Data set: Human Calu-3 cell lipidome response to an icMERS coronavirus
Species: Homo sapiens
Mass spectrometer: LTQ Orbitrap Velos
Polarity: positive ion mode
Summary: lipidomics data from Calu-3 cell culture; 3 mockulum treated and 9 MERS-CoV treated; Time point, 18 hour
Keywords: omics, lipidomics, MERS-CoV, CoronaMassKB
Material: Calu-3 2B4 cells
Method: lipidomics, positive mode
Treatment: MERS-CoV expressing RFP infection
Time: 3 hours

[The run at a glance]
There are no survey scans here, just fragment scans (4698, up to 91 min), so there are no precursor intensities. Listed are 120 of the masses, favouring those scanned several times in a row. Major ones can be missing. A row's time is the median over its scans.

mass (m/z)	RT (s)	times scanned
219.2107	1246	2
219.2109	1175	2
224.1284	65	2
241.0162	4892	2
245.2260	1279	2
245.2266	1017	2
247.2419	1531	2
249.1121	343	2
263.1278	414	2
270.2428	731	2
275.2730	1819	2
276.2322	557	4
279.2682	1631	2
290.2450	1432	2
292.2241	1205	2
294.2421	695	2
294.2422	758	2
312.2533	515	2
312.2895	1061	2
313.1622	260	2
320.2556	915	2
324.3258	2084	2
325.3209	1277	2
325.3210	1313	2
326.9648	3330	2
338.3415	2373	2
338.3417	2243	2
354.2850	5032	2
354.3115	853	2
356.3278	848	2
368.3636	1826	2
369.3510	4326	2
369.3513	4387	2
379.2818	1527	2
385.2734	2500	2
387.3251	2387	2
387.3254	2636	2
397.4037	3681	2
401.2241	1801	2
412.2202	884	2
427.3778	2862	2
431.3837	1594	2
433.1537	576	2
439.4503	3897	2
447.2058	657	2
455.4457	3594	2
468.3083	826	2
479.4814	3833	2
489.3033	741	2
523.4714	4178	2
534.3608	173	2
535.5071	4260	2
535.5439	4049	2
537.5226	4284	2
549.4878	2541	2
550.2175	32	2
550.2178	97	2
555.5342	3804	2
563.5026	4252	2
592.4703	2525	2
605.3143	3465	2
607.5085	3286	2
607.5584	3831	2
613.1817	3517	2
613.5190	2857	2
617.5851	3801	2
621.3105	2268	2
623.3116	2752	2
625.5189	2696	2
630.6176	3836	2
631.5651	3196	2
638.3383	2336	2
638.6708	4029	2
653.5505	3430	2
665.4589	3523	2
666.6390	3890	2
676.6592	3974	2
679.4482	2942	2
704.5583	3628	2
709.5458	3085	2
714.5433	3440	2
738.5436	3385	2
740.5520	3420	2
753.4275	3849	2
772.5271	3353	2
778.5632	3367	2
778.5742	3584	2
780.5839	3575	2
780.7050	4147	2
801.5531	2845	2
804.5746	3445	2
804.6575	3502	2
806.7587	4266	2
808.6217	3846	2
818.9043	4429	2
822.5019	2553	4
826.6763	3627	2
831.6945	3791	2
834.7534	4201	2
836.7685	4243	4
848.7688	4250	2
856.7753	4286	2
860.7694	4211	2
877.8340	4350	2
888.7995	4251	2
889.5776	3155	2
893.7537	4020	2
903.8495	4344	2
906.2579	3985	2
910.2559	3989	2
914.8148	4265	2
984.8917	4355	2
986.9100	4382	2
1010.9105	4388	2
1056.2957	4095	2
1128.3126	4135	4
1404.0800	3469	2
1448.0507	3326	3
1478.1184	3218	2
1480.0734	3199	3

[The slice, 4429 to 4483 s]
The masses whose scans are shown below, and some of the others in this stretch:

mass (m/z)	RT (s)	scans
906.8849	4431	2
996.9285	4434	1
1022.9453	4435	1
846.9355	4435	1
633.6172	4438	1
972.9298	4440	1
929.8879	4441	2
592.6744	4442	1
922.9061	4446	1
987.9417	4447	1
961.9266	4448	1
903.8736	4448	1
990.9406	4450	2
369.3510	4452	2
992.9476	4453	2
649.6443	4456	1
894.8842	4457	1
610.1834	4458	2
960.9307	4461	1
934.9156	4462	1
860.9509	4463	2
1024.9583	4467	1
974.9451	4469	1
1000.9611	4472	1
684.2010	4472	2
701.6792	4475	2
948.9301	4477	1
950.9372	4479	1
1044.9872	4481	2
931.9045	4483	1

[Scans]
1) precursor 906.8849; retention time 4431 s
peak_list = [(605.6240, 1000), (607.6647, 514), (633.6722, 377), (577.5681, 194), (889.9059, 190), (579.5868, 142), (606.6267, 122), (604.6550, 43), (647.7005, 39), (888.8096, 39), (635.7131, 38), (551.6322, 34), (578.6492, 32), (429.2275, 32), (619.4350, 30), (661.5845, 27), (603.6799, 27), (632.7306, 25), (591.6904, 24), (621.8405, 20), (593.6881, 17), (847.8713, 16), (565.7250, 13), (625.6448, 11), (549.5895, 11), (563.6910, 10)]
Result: Tentative composition C58H116NO5+. Confidence 0.79.

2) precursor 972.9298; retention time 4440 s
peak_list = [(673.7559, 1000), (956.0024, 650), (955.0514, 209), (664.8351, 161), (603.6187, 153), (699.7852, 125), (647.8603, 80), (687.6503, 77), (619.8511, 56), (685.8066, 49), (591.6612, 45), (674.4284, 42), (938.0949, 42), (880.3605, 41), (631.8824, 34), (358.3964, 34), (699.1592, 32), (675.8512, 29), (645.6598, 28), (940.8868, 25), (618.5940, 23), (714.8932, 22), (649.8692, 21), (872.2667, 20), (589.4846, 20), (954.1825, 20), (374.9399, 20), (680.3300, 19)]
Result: Tentative composition C63H122NO5+.

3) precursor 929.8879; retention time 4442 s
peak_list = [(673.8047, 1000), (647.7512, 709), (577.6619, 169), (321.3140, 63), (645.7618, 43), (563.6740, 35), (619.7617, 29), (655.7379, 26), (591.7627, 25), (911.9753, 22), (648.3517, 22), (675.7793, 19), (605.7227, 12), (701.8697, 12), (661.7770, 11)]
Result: Tentative composition C61H117O5+. A better scan would help confirm this.

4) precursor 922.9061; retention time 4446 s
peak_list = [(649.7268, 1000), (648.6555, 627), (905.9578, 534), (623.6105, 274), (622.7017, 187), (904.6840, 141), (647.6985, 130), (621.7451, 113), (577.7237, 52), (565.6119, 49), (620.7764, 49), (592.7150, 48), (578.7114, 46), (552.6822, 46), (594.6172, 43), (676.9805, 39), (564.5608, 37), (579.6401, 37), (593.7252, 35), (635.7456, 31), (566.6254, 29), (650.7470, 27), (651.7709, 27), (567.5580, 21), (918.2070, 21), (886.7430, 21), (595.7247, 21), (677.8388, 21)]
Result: Tentative composition C59H118NO5+. The selected precursor is its M+2 isotope peak.

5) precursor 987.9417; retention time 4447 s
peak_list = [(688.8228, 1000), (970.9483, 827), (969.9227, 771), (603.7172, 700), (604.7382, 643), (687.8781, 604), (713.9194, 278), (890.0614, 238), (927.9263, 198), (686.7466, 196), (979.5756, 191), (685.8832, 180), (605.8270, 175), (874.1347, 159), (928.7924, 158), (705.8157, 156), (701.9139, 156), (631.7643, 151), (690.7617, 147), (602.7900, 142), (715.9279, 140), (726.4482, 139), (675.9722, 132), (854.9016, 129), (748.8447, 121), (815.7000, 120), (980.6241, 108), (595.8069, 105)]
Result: Tentative composition C63H123N2O5+. Another ion of the same compound would help confirm this.

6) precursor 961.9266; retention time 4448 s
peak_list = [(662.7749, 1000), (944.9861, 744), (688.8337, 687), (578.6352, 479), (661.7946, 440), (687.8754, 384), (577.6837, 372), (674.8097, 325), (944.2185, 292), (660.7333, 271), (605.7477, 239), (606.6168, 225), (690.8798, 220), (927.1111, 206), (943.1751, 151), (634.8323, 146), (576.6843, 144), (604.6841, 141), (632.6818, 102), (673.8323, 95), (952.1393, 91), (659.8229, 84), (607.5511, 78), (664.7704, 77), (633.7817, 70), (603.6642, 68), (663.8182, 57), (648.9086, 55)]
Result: Tentative composition C61H121N2O5+. Another ion of the same compound would help confirm this.

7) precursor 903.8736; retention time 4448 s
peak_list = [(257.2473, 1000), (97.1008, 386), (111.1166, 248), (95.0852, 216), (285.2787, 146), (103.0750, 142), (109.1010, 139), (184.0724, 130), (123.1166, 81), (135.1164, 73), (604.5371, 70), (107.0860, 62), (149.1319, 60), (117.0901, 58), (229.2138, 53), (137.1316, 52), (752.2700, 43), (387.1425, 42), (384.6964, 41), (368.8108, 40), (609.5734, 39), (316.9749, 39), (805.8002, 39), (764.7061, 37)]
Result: Tentative composition C59H115O5+.

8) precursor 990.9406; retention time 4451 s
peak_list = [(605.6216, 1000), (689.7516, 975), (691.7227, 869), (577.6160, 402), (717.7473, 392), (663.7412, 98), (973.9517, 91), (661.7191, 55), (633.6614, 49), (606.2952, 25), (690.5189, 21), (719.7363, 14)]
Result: Tentative composition C63H124NO6+. A better scan would help confirm this. Confidence 0.73.

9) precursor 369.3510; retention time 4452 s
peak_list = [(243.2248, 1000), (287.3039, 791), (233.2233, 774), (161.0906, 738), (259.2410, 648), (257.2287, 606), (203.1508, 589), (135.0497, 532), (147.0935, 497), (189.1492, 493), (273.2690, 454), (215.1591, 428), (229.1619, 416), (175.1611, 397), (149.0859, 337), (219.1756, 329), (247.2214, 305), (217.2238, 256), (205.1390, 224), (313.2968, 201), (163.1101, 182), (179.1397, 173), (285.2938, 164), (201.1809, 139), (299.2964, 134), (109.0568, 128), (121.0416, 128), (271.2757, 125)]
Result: The ion is C27H45+. A better scan would help confirm this. Much of the strong signal is not assigned to this ion.

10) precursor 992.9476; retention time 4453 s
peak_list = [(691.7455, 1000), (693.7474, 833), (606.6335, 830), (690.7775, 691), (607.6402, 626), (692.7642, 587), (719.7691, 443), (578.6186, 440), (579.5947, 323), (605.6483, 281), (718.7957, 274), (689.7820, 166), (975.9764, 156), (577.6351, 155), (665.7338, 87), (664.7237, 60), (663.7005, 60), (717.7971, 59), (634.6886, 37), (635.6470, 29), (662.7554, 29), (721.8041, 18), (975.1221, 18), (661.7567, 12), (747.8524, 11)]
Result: Tentative composition C63H124NO6+. The selected precursor is its M+2 isotope peak. Confidence 0.69.

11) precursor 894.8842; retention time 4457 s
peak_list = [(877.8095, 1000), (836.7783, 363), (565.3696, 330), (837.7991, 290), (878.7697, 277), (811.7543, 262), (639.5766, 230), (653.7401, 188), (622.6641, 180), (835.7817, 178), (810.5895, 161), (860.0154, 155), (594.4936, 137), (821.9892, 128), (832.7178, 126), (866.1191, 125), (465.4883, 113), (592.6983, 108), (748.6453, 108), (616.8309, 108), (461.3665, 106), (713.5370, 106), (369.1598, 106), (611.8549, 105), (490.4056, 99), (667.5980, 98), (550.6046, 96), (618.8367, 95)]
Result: Tentative composition C57H116NO5+. A better scan would help confirm this. Much of the strong signal is not assigned to this ion.

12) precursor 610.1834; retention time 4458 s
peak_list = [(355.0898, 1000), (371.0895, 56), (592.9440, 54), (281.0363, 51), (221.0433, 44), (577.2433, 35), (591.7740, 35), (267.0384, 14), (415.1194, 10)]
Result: Reads as siloxane background ion. A better scan would help confirm this. Confidence 0.93.

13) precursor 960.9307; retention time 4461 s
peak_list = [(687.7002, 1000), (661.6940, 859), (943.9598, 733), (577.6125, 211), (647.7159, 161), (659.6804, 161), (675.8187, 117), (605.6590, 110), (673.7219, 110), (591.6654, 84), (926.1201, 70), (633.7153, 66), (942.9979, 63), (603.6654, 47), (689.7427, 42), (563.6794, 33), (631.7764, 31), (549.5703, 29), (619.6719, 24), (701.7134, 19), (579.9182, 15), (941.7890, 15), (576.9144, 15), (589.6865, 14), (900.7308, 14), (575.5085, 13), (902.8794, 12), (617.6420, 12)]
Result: Tentative composition C62H122NO5+.

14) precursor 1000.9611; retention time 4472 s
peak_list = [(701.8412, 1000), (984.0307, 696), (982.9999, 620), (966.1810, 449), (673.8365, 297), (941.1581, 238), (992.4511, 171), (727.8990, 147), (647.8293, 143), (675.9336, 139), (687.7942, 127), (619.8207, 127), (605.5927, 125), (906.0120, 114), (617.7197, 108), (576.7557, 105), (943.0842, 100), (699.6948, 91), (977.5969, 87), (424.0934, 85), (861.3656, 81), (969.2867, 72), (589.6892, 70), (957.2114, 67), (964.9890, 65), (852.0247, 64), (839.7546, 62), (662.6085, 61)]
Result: Tentative composition C65H126NO5+. A better scan would help confirm this.

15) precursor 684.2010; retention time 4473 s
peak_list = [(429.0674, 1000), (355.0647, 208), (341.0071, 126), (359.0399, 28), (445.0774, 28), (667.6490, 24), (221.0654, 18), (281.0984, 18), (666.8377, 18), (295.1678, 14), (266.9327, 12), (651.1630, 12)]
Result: Reads as siloxane background ion. A better scan would help confirm this. Confidence 0.93.

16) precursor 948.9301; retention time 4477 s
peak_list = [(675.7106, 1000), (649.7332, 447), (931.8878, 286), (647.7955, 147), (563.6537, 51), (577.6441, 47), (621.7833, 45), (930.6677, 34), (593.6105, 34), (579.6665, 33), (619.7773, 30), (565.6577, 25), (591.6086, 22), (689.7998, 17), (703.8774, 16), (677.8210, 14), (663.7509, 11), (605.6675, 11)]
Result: Tentative composition C61H122NO5+. A better scan would help confirm this.

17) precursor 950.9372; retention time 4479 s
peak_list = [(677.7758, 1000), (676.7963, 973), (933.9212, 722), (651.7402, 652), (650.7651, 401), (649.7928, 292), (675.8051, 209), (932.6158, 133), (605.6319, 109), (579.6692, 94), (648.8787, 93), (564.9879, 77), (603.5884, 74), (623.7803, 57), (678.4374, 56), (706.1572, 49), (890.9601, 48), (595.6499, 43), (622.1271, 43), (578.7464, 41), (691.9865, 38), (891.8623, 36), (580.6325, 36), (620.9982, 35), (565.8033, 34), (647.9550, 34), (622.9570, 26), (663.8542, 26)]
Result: Tentative composition C61H122NO5+. The selected precursor is its M+2 isotope peak.

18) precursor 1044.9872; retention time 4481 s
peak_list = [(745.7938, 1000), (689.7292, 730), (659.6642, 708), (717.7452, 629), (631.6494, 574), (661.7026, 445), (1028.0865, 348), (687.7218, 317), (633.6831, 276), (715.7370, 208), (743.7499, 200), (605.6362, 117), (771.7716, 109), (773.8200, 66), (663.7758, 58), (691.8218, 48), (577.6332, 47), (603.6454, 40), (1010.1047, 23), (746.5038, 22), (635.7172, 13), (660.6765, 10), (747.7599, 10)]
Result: Tentative composition C67H130NO6+. A better scan would help confirm this.

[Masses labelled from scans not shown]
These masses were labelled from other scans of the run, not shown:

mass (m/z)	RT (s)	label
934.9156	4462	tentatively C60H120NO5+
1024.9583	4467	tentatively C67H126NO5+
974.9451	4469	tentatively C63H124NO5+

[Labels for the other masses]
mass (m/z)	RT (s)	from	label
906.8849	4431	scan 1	tentatively C58H116NO5+
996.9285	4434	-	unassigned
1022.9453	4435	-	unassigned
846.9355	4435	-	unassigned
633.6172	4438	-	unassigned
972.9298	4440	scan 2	tentatively C63H122NO5+
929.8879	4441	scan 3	tentatively C61H117O5+
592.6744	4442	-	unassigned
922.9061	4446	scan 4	perhaps an isotope peak of C59H118NO5+
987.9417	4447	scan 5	tentatively C63H123N2O5+
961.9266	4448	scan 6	tentatively C61H121N2O5+
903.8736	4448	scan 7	tentatively C59H115O5+
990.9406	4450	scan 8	tentatively C63H124NO6+
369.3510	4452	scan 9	probably C27H45+ (the spectrum may be mixed)
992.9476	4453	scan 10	perhaps an isotope peak of C63H124NO6+
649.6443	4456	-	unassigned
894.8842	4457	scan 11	tentatively C57H116NO5+ (the spectrum may be mixed)
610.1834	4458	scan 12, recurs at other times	probably a siloxane background ion (perhaps background, or a peak's tail)
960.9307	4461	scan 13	tentatively C62H122NO5+
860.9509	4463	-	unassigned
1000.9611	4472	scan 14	tentatively C65H126NO5+
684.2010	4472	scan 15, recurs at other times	probably a siloxane background ion (perhaps background, or a peak's tail)
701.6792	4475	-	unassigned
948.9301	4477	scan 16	tentatively C61H122NO5+
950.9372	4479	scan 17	perhaps an isotope peak of C61H122NO5+
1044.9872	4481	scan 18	tentatively C67H130NO6+
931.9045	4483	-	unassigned